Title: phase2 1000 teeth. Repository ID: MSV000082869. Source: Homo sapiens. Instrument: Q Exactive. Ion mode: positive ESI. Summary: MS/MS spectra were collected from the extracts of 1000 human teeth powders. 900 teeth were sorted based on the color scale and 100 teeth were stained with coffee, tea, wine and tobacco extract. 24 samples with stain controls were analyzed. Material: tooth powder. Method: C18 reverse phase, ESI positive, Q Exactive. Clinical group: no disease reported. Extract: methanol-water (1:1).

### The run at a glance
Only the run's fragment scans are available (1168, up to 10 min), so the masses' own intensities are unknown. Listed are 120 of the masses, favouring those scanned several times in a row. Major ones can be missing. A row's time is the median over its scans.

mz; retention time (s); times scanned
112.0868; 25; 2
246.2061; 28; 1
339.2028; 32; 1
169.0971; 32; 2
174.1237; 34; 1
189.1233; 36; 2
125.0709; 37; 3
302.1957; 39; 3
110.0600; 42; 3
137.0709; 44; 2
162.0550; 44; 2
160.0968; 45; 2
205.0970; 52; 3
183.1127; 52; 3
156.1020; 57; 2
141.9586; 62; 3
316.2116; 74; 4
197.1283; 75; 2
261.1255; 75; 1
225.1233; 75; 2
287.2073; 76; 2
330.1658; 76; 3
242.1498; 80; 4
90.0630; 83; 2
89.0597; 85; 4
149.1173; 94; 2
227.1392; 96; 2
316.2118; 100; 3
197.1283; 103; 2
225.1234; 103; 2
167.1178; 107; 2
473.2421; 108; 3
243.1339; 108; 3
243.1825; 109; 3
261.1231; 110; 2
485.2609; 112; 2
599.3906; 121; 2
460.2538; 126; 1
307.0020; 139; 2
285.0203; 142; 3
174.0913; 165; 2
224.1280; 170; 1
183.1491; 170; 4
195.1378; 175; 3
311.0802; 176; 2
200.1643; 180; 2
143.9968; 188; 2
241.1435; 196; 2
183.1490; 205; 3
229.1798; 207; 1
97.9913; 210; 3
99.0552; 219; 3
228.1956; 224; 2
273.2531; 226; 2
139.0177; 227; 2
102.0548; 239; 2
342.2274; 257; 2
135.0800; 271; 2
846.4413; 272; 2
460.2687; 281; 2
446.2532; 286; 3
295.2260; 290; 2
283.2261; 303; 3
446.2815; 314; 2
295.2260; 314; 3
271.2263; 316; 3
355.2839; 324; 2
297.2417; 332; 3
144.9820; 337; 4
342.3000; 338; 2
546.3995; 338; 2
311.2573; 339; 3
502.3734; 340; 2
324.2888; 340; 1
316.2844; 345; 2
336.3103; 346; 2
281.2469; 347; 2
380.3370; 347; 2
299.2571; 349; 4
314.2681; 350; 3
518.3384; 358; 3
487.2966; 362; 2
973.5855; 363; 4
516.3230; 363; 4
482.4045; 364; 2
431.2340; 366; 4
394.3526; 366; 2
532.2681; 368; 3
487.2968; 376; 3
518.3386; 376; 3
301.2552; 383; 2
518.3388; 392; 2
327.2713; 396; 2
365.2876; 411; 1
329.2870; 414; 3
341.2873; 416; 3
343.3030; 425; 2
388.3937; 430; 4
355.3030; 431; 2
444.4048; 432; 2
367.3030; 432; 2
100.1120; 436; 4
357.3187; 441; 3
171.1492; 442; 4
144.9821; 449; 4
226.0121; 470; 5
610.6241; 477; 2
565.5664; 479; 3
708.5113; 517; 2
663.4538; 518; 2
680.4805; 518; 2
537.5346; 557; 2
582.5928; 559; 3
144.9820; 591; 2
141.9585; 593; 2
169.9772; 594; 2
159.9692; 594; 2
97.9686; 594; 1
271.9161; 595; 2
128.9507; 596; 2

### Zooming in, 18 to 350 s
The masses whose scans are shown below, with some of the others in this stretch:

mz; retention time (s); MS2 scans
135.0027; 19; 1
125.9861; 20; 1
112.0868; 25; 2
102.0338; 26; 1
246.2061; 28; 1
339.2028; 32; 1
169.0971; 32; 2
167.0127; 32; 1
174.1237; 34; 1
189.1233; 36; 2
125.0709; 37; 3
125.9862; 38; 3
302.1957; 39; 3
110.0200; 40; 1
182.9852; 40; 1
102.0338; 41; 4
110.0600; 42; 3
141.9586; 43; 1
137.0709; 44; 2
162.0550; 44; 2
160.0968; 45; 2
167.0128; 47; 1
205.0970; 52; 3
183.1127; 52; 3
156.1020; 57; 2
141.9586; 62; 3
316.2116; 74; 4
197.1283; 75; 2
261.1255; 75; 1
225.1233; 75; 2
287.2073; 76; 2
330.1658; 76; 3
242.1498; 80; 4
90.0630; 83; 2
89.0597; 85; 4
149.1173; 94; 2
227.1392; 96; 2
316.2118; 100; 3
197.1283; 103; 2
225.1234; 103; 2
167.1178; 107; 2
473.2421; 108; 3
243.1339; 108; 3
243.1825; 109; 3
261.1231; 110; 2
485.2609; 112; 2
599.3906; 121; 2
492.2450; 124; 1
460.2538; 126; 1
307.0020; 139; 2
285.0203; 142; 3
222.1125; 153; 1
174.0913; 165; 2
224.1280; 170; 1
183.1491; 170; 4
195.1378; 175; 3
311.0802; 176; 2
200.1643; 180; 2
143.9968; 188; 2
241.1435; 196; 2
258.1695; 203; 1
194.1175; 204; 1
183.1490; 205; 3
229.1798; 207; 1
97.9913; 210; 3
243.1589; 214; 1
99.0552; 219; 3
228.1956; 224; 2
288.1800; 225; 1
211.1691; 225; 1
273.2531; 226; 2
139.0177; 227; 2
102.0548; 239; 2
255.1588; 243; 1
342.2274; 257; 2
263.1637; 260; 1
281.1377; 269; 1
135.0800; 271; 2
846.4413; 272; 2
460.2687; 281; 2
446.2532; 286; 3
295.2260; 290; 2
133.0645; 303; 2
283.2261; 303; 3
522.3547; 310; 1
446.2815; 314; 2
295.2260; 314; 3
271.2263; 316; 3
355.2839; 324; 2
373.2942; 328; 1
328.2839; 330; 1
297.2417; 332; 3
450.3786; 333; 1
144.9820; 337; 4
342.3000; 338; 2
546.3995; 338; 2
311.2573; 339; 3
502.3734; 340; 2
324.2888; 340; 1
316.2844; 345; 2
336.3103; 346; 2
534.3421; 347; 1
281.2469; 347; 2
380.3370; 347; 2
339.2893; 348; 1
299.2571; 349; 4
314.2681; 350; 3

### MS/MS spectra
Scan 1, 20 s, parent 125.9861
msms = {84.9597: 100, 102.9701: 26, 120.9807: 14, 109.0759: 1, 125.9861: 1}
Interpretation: Probably not a sample metabolite as such: calcium adduct ion, CaC3H4NO2+.

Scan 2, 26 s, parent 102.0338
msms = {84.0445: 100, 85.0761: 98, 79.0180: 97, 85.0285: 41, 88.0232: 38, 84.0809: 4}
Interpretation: Unassigned.

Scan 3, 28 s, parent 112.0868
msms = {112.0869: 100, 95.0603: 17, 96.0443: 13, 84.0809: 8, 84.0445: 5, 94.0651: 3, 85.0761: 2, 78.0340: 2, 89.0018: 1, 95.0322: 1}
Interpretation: Ion C5H10N3+, likely [M+H]+ of C5H9N3; structure open.

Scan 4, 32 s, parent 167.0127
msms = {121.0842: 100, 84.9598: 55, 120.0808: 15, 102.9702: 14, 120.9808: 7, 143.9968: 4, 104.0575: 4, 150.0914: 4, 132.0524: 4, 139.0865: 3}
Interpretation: Probably not a sample metabolite as such: calcium adduct ion, CaC5H7N2O2+. A better scan would help confirm this.

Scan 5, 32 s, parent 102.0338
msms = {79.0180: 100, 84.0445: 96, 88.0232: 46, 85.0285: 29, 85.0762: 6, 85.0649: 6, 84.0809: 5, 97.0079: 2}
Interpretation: Not annotated.

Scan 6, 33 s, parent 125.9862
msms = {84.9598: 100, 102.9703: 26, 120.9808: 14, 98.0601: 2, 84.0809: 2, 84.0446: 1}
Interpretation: Probably not a sample metabolite as such: calcium adduct ion, CaC3H4NO2+.

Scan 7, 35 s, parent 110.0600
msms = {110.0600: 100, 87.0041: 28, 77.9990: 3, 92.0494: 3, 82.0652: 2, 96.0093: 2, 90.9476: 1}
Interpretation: Best ion formula, uncertain: C6H8NO+.

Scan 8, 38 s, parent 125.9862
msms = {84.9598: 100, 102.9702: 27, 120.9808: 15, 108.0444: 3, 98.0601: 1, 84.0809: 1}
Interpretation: Probably not a sample metabolite as such: calcium adduct ion, CaC3H4NO2+.

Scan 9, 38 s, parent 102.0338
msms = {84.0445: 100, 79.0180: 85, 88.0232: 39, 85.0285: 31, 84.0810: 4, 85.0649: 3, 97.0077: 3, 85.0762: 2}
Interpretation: No confident match or formula.

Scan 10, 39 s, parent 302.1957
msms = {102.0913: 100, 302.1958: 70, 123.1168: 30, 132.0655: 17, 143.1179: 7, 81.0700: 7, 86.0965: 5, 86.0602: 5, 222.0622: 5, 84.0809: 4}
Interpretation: Tentatively CC1(C)CC(OC(=O)CCC(=O)O)CC(C)(C)N1CCO (C15H27NO5, [M+H]+).
Chance of each structure for C15H27NO5 [M+H]+: 0.56 CC1(C)CC(OC(=O)CCC(=O)O)CC(C)(C)N1CCO | 0.07 CC1(C)CC(O)CC(C)(C)N1CCOC(=O)CCC(=O)O | 0.03 CCON1C(C)(C)CC(OC(=O)CCC(=O)O)CC1(C)C | 0.34 other
Peaks: 302.1958 precursor | 132.0655 C5H10NO3+ | 123.1168 C9H15+ | 102.0913 C5H12NO+ | 86.0965 C5H12N+ | 86.0602 C4H8NO+ | 84.0809 C5H10N+ | 81.0700 C6H9+

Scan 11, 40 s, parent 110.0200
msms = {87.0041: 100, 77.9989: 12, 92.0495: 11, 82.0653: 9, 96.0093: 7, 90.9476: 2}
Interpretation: Reads as inorganic or metal-containing ion. A better scan would help confirm this.

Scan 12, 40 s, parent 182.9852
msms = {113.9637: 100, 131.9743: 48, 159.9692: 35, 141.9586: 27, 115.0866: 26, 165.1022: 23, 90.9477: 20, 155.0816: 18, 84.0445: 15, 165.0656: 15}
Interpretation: Probably not a sample metabolite as such: iron adduct ion, FeC5H7N2O2+.

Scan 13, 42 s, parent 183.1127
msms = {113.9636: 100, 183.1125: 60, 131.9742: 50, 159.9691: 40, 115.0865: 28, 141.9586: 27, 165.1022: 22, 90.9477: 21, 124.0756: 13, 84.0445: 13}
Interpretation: The ion is C9H15N2O2+. A better scan would help confirm this. Some main peaks are unassigned, so the spectrum may be mixed.

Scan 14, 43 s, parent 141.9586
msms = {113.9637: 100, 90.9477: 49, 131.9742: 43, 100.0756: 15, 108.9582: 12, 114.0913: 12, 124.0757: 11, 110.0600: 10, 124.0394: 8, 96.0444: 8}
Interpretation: Probably not a sample metabolite as such: iron adduct ion, FeC3H4NO2+.

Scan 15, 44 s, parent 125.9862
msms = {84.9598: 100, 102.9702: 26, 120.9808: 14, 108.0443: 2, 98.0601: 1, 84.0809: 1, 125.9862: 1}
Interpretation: Probably not a sample metabolite as such: calcium adduct ion, CaC3H4NO2+.

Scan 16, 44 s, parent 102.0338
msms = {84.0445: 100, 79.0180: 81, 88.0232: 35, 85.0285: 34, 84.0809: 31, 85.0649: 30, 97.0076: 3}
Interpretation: Unknown.

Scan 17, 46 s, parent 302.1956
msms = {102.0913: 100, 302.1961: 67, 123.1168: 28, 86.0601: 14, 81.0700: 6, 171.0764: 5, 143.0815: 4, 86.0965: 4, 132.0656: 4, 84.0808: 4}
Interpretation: Tentatively CC1(C)CC(OC(=O)CCC(=O)O)CC(C)(C)N1CCO (C15H27NO5, [M+H]+).
Chance of each structure for C15H27NO5 [M+H]+: 0.63 CC1(C)CC(OC(=O)CCC(=O)O)CC(C)(C)N1CCO | 0.05 CC1(C)CC(O)CC(C)(C)N1CCOC(=O)CCC(=O)O | 0.04 CCON1C(C)(C)CC(OC(=O)CCC(=O)O)CC1(C)C | 0.03 CC(O)N1C(C)(C)CC(OC(=O)CCC(=O)O)CC1(C)C | 0.25 other
Peaks: 302.1961 precursor | 132.0656 C5H10NO3+ | 123.1168 C9H15+ | 102.0913 C5H12NO+ | 86.0965 C5H12N+ | 86.0601 C4H8NO+ | 84.0808 C5H10N+ | 81.0700 C6H9+

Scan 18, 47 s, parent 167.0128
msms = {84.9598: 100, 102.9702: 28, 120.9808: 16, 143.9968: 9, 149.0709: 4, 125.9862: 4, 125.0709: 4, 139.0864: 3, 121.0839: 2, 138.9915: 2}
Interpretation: Reads as inorganic or metal-containing ion.

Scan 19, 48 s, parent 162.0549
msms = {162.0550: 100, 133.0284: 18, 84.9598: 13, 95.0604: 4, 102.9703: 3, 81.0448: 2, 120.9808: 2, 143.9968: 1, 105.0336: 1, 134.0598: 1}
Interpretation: Best ion formula, uncertain: C9H8NO2+.

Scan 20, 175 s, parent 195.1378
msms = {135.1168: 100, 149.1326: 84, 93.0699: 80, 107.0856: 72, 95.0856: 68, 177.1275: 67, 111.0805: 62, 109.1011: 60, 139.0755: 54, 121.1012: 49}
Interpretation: The ion is C12H19O2+.
Peaks: 177.1275 C12H17O+ (H2O lost) | 149.1326 C11H17+ (CH2O2 lost) | 139.0755 C8H11O2+ (C4H8 lost) | 135.1168 C10H15+ (C2H4O2 lost) | 121.1012 C9H13+ (C3H6O2 lost) | 111.0805 C7H11O+ (C5H8O lost) | 109.1011 C8H13+ (C4H6O2 lost) | 107.0856 C8H11+ (C4H8O2 lost) | 95.0856 C7H11+ | 93.0699 C7H9+

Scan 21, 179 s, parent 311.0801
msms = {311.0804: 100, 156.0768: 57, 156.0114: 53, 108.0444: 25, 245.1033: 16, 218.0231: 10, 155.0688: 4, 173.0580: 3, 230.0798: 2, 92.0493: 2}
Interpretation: Sulfadimethoxine, C12H14N4O4S, [M+H]+, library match (level 2). SMILES O=S(=O)(Nc1cc(OC)nc(OC)n1)c1ccc(N)cc1.
Peaks: 311.0804 precursor | 245.1033 C12H13N4O2+ (H2O2S lost) | 218.0231 C6H8N3O4S+ (*S(=O)(=O)Nc1cc(OC)nc(OC)n1) | 156.0768 C6H10N3O2+ (*Nc1cc(OC)nc(OC)n1) | 156.0114 C6H6NO2S+ (*S(=O)(=O)c1ccc(N)cc1) | 108.0444 C6H6NO+ | 92.0493 C6H6N+ (*c1ccc(N)cc1)

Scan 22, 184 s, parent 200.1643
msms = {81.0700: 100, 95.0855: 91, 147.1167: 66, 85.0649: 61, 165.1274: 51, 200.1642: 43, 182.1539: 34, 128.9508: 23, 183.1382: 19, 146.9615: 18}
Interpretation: The ion is C11H22NO2+.
Peaks: 200.1642 precursor | 183.1382 C11H19O2+ (NH3 lost) | 182.1539 C11H20NO+ (H2O lost) | 165.1274 C11H17O+ (H2O + NH3 lost) | 147.1167 C11H15+ (2 H2O + NH3 lost) | 95.0855 C7H11+ | 85.0649 C5H9O+ | 81.0700 C6H9+

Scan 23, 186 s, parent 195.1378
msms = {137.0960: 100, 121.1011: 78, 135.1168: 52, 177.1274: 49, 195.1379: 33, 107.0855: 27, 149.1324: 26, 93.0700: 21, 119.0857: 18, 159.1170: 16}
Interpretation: The ion is C12H19O2+.
Peaks: 195.1379 precursor | 177.1274 C12H17O+ (H2O lost) | 159.1170 C12H15+ (2 H2O lost) | 149.1324 C11H17+ (CH2O2 lost) | 137.0960 C9H13O+ (C3H6O lost) | 135.1168 C10H15+ (C2H4O2 lost) | 121.1011 C9H13+ (C3H6O2 lost) | 119.0857 C9H11+ (C3H8O2 lost) | 107.0855 C8H11+ (C4H8O2 lost) | 93.0700 C7H9+

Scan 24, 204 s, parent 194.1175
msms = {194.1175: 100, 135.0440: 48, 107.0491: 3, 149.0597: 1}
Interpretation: The ion is C11H16NO2+.
Peaks: 194.1175 precursor | 135.0440 C8H7O2+ (C3H9N lost) | 107.0491 C7H7O+ (C4H9NO lost)

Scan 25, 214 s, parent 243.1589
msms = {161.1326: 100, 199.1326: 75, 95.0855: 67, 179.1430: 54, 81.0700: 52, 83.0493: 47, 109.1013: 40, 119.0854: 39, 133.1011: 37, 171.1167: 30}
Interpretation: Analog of Dodecanedioic acid (O=C(O)CCCCCCCCCCC(=O)O); mass difference +12.0000, +C. Ion C13H23O4+, neutral C13H22O4. Treat the relationship as a lead only.
Peaks: 179.1430 C12H19O+ (CH2O2 + H2O lost) | 171.1167 C13H15+ | 161.1326 C12H17+ | 133.1011 C10H13+ | 119.0854 C9H11+ | 109.1013 C8H13+ | 95.0855 C7H11+ | 83.0493 C5H7O+ | 81.0700 C6H9+

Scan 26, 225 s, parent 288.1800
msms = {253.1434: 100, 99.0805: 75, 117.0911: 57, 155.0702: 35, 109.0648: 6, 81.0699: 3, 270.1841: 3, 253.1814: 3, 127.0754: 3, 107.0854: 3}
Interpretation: Ion C14H26NO5+, likely [M+NH4]+ of C14H22O5; structure open.
Peaks: 253.1434 C14H21O4+ (H2O + NH3 lost) | 155.0702 C8H11O3+ | 117.0911 C6H13O2+ | 109.0648 C7H9O+ | 99.0805 C6H11O+

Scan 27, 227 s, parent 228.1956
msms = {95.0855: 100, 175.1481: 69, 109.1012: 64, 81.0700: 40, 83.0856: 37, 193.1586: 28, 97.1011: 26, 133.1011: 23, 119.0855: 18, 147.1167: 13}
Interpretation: The ion is C13H26NO2+.
Peaks: 193.1586 C13H21O+ (H2O + NH3 lost) | 175.1481 C13H19+ (2 H2O + NH3 lost) | 147.1167 C11H15+ | 133.1011 C10H13+ | 119.0855 C9H11+ | 109.1012 C8H13+ | 97.1011 C7H13+ | 95.0855 C7H11+ | 83.0856 C6H11+ | 81.0700 C6H9+

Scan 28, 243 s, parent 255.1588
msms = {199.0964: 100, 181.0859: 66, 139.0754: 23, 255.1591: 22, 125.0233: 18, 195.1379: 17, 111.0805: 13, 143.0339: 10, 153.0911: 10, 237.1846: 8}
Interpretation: The ion is C14H23O4+.
Peaks: 255.1591 precursor | 199.0964 C10H15O4+ (C4H8 lost) | 195.1379 C12H19O2+ (C2H4O2 lost) | 181.0859 C10H13O3+ (C4H10O lost) | 153.0911 C9H13O2+ | 143.0339 C6H7O4+ | 139.0754 C8H11O2+ | 125.0233 C6H5O3+ | 111.0805 C7H11O+

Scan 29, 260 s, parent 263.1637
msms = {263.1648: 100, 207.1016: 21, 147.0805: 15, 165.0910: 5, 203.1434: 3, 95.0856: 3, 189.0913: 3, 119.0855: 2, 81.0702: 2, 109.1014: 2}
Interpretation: Ion C16H23O3+, likely [M+H]+ of C16H22O3; structure open.
Peaks: 263.1648 precursor | 207.1016 C12H15O3+ (C4H8 lost) | 203.1434 C14H19O+ (C2H4O2 lost) | 189.0913 C12H13O2+ (C4H10O lost) | 165.0910 C10H13O2+ (C6H10O lost) | 147.0805 C10H11O+ | 119.0855 C9H11+ | 109.1014 C8H13+ | 95.0856 C7H11+ | 81.0702 C6H9+

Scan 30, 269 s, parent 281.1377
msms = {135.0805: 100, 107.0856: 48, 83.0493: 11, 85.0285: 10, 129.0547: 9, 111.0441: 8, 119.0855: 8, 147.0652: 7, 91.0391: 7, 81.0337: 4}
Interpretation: The ion is C15H21O5+.
Chance of each structure for C15H22O6 [M+H-H2O]+: 0.09 Cc1ccc(C2OC(CO)C(O)C(C(O)CO)O2)cc1C | 0.05 Cc1ccc(C2OCC(O)C(C(O)C(O)CO)O2)c(C)c1 | 0.86 other
Peaks: 147.0652 C6H11O4+ | 135.0805 C9H11O+ | 129.0547 C6H9O3+ | 119.0855 C9H11+ | 111.0441 C6H7O2+ | 107.0856 C8H11+ | 91.0391 C3H7O3+ | 85.0285 C4H5O2+ | 83.0493 C5H7O+ | 81.0337 C5H5O+

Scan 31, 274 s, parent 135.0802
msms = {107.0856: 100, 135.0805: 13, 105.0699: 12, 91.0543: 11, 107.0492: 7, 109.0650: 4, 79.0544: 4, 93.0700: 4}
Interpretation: The ion is C9H11O+.
Peaks: 135.0805 precursor | 109.0650 C7H9O+ (C2H2 lost) | 107.0856 C8H11+ (CO lost) | 107.0492 C7H7O+ (C2H4 lost) | 105.0699 C8H9+ (CH2O lost) | 91.0543 C7H7+ (C2H4O lost)

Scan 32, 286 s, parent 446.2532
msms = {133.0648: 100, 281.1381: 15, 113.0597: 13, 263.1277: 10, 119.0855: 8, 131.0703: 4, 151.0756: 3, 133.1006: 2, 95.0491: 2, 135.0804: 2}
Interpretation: Ion C25H36NO6+, likely [M+NH4]+ of C25H32O6; structure open.
Chance of each structure for C25H32O6 [M+NH4]+: 0.18 Cc1ccc(C2OC3COC(c4ccc(C(C)C)cc4)OC3C(C(O)CO)O2)cc1C | 0.10 Cc1ccc(C2OCC3OC(c4ccc(C(C)C)cc4)OC(C(O)CO)C3O2)cc1C | 0.05 Cc1ccc(C2OC(C(O)CO)C3OC(c4ccc(C)c(C)c4)OC(C)C3O2)cc1C | 0.67 other
Peaks: 281.1381 C15H21O5+ | 263.1277 C15H19O4+ | 133.0648 C9H9O+ | 131.0703 C6H11O3+ | 119.0855 C9H11+ | 113.0597 C6H9O2+

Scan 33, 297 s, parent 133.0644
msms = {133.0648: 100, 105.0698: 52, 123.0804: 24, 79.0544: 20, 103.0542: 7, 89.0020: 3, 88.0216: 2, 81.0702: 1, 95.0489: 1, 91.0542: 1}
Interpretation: The ion is C9H9O+. Likely class: Benzene and substituted derivatives. Possibly formed in the source.
Peaks: 133.0648 precursor | 105.0698 C8H9+ (CO lost) | 103.0542 C8H7+ (CH2O lost) | 79.0544 C6H7+ (C3H2O lost)

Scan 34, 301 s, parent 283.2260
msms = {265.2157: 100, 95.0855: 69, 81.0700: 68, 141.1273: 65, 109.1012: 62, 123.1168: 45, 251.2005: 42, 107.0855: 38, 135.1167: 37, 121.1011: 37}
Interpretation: The ion is C17H31O3+.
Peaks: 265.2157 C17H29O2+ (H2O lost) | 251.2005 C16H27O2+ (CH4O lost) | 141.1273 C9H17O+ | 135.1167 C10H15+ | 123.1168 C9H15+ | 121.1011 C9H13+ | 109.1012 C8H13+ | 107.0855 C8H11+ | 95.0855 C7H11+ | 81.0700 C6H9+

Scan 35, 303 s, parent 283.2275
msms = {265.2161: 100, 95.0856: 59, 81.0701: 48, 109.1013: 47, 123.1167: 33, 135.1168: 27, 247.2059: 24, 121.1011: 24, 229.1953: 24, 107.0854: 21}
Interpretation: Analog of FA 18:2;O; mass difference -14.0157, -CH2. That gives C17H30O3 ([M+H]+). Reads as one CH2 fewer (demethylated form or lower homolog). The formula is firmer than the structure.
Peaks: 265.2161 C17H29O2+ (H2O lost) | 247.2059 C17H27O+ (2 H2O lost) | 229.1953 C17H25+ (3 H2O lost) | 135.1168 C10H15+ | 123.1167 C9H15+ | 121.1011 C9H13+ | 109.1013 C8H13+ | 107.0854 C8H11+ | 95.0856 C7H11+ | 81.0701 C6H9+

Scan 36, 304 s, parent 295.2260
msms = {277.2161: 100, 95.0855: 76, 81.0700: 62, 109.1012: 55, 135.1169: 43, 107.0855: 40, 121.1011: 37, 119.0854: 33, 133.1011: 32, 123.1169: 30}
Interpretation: The ion is C18H31O3+.
Peaks: 277.2161 C18H29O2+ (H2O lost) | 135.1169 C10H15+ | 133.1011 C10H13+ | 123.1169 C9H15+ | 121.1011 C9H13+ | 119.0854 C9H11+ | 109.1012 C8H13+ | 107.0855 C8H11+ | 95.0855 C7H11+ | 81.0700 C6H9+

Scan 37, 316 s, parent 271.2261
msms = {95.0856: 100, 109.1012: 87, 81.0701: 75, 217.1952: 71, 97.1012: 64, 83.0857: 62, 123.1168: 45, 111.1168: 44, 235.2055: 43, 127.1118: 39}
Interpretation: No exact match. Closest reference: 12-Hydroxy lauric acid, O=C(O)CCCCCCCCCCCO ([M+H]+ 217.1798), shifted by +54.0470 (+C4H6). Ion C16H31O3+, neutral C16H30O3. The formula is firmer than the structure.
Peaks: 235.2055 C16H27O+ (2 H2O lost) | 217.1952 C16H25+ (3 H2O lost) | 127.1118 C8H15O+ | 123.1168 C9H15+ | 111.1168 C8H15+ | 109.1012 C8H13+ | 97.1012 C7H13+ | 95.0856 C7H11+ | 83.0857 C6H11+ | 81.0701 C6H9+

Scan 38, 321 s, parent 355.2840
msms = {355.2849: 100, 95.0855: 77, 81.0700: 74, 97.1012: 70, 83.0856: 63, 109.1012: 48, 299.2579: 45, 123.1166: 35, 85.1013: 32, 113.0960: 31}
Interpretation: The ion is C21H39O4+.
Peaks: 355.2849 precursor | 299.2579 C18H35O3+ (C3H4O lost) | 123.1166 C9H15+ | 113.0960 C7H13O+ | 109.1012 C8H13+ | 97.1012 C7H13+ | 95.0855 C7H11+ | 85.1013 C6H13+ | 83.0856 C6H11+ | 81.0700 C6H9+

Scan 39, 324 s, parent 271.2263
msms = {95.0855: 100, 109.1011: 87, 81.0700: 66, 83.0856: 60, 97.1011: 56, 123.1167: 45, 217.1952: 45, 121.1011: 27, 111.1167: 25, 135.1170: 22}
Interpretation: Ion C16H31O3+, likely [M+H]+ of C16H30O3; structure open.
Peaks: 217.1952 C16H25+ (3 H2O lost) | 135.1170 C10H15+ | 123.1167 C9H15+ | 121.1011 C9H13+ | 111.1167 C8H15+ | 109.1011 C8H13+ | 97.1011 C7H13+ | 95.0855 C7H11+ | 83.0856 C6H11+ | 81.0700 C6H9+

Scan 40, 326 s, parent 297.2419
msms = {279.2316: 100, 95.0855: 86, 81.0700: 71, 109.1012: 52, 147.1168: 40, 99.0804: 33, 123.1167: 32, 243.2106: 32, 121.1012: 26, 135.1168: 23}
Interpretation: The ion is C18H33O3+.
Peaks: 279.2316 C18H31O2+ (H2O lost) | 243.2106 C18H27+ (3 H2O lost) | 147.1168 C11H15+ | 135.1168 C10H15+ | 123.1167 C9H15+ | 121.1012 C9H13+ | 109.1012 C8H13+ | 99.0804 C6H11O+ | 95.0855 C7H11+ | 81.0700 C6H9+

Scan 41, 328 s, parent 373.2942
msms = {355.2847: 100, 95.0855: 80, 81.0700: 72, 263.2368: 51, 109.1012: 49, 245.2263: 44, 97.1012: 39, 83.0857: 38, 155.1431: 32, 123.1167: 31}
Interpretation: Tentatively the lipid MG 18:1;O (C21H40O5, [M+H]+).
Peaks: 355.2847 C21H39O4+ (H2O lost) | 263.2368 C18H31O+ | 245.2263 C18H29+ | 155.1431 C10H19O+ | 123.1167 C9H15+ | 109.1012 C8H13+ | 97.1012 C7H13+ | 95.0855 C7H11+ | 83.0857 C6H11+ | 81.0700 C6H9+

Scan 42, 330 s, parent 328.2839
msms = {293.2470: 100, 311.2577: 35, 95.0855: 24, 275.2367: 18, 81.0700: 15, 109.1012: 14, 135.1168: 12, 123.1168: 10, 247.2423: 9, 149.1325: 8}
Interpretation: Ion C19H38NO3+, likely [M+NH4]+ of C19H34O3; structure open.
Peaks: 311.2577 C19H35O3+ (NH3 lost) | 293.2470 C19H33O2+ (H2O + NH3 lost) | 275.2367 C19H31O+ (2 H2O + NH3 lost) | 247.2423 C18H31+ | 149.1325 C11H17+ | 135.1168 C10H15+ | 123.1168 C9H15+ | 109.1012 C8H13+ | 95.0855 C7H11+ | 81.0700 C6H9+

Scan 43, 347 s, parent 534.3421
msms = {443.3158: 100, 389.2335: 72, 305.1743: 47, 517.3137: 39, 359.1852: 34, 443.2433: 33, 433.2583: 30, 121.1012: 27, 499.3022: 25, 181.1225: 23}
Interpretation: Ion C30H48NO7+, likely [M+NH4]+ of C30H44O7; structure open.
Peaks: 517.3137 C30H45O7+ (NH3 lost) | 443.3158 C28H43O4+ (C2H5NO3 lost) | 433.2583 C25H37O6+ | 389.2335 C23H33O5+ | 359.1852 C21H27O5+ | 305.1743 C18H25O4+ | 181.1225 C11H17O2+ | 121.1012 C9H13+

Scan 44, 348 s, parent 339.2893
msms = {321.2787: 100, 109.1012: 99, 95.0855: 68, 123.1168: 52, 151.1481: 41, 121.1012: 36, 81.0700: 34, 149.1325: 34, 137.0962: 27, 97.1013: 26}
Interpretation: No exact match. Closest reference: FA 18:2 ([M+H]+ 281.2475), shifted by +58.0419 (+C3H6O). So [M+H]+ of C21H38O3. The formula is firmer than the structure.
Peaks: 321.2787 C21H37O2+ (H2O lost) | 151.1481 C11H19+ | 149.1325 C11H17+ | 137.0962 C9H13O+ | 123.1168 C9H15+ | 121.1012 C9H13+ | 109.1012 C8H13+ | 97.1013 C7H13+ | 95.0855 C7H11+ | 81.0700 C6H9+

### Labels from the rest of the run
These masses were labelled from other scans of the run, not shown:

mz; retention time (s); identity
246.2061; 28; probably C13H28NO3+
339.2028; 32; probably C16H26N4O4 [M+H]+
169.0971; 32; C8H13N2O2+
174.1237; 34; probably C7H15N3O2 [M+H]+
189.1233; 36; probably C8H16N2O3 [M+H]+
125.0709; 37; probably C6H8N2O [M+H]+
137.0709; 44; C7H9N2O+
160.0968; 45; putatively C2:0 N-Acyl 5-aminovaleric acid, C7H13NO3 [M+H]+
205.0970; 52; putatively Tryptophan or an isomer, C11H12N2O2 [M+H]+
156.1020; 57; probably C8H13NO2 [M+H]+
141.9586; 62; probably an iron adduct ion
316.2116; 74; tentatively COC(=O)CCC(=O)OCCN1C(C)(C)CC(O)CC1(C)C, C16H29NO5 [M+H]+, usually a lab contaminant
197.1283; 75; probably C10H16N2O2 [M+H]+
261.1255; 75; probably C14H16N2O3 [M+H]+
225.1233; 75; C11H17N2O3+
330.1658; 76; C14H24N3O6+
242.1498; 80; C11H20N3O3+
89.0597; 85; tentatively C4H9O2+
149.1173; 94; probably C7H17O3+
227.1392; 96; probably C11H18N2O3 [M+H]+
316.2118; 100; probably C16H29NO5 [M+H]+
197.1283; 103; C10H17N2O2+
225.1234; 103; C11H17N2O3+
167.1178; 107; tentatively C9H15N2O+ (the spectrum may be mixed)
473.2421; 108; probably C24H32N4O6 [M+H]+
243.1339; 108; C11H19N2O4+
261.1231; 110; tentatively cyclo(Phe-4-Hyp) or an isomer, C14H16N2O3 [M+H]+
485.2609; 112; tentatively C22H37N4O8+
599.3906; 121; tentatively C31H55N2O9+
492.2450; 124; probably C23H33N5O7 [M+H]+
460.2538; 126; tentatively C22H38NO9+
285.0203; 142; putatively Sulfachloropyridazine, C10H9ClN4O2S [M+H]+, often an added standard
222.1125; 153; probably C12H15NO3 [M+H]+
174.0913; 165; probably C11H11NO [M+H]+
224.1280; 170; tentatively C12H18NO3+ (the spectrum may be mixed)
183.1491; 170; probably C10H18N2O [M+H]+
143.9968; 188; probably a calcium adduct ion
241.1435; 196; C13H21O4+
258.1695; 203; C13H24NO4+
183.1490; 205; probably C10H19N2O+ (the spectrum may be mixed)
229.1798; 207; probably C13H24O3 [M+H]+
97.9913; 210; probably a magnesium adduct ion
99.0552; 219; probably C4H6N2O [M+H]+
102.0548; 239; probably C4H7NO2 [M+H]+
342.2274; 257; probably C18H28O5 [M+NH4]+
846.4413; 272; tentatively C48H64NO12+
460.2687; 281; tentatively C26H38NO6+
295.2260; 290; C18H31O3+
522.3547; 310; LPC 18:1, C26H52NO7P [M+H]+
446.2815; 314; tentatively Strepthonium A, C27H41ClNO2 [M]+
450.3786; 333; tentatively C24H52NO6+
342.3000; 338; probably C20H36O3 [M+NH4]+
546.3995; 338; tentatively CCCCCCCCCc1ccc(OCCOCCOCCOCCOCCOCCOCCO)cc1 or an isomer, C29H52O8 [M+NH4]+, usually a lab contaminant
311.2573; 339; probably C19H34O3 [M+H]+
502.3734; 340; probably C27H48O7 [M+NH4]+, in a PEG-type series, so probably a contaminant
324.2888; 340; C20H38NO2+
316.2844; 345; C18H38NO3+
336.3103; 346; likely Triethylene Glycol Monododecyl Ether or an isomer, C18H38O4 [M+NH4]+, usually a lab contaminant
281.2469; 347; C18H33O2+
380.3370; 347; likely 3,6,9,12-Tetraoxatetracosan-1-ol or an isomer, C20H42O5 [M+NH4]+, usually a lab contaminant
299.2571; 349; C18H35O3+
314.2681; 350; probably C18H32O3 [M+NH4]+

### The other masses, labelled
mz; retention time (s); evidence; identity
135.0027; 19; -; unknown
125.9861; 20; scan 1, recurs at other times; probably a calcium adduct ion (perhaps background, or a peak's tail)
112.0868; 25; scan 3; probably C5H9N3 [M+H]+
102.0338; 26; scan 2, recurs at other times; unknown (perhaps background, or a peak's tail)
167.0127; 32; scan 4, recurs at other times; probably a calcium adduct ion (perhaps background, or a peak's tail)
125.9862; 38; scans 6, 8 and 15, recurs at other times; probably a calcium adduct ion (perhaps background, or a peak's tail)
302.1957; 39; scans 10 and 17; tentatively CC1(C)CC(OC(=O)CCC(=O)O)CC(C)(C)N1CCO, C15H27NO5 [M+H]+, usually a lab contaminant
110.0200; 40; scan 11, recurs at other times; probably an inorganic or metal-containing ion (perhaps background, or a peak's tail)
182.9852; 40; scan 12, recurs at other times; probably an iron adduct ion (perhaps background, or a peak's tail)
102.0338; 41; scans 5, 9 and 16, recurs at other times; unknown (perhaps background, or a peak's tail)
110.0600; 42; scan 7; tentatively C6H8NO+
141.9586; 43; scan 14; probably an iron adduct ion
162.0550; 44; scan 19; tentatively C9H8NO2+
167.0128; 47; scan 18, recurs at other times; probably an inorganic or metal-containing ion (perhaps background, or a peak's tail)
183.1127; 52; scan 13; probably C9H15N2O2+ (the spectrum may be mixed)
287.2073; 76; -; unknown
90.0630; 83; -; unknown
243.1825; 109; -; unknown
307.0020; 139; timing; probably [M+Na]+ of the molecule that gives 285.0203 (putatively Sulfachloropyridazine), often an added standard
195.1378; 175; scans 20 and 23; C12H19O2+
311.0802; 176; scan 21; putatively Sulfadimethoxine, C12H14N4O4S [M+H]+, often an added standard
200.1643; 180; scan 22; C11H22NO2+
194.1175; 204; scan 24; C11H16NO2+
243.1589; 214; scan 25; C13H23O4+
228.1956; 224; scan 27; C13H26NO2+
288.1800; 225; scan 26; probably C14H22O5 [M+NH4]+
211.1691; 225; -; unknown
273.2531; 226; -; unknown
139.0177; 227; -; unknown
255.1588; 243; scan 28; C14H23O4+
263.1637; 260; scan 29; probably C16H22O3 [M+H]+
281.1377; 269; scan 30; C15H21O5+
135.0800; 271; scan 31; C9H11O+
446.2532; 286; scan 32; probably C25H32O6 [M+NH4]+
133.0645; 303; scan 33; C9H9O+
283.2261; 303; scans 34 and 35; probably C17H30O3 [M+H]+
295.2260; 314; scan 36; C18H31O3+
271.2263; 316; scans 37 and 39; probably C16H30O3 [M+H]+
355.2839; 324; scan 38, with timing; probably [M+H-H2O]+ of the molecule that gives 373.2942 (tentatively MG 18:1;O)
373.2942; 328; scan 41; tentatively MG 18:1;O, C21H40O5 [M+H]+
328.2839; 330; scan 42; probably C19H34O3 [M+NH4]+
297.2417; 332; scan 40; C18H33O3+
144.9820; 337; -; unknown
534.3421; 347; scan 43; probably C30H44O7 [M+NH4]+
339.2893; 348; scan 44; probably C21H38O3 [M+H]+

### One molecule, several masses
- At 142 s, 2 masses probably come from one molecule, putatively Sulfachloropyridazine (C10H9ClN4O2S), often an added standard: 285.0203 [M+H]+ and 307.0020 [M+Na]+.
- At 328 s, 2 masses probably come from one molecule, tentatively MG 18:1;O (C21H40O5): 373.2942 [M+H]+ and 355.2839 [M+H-H2O]+.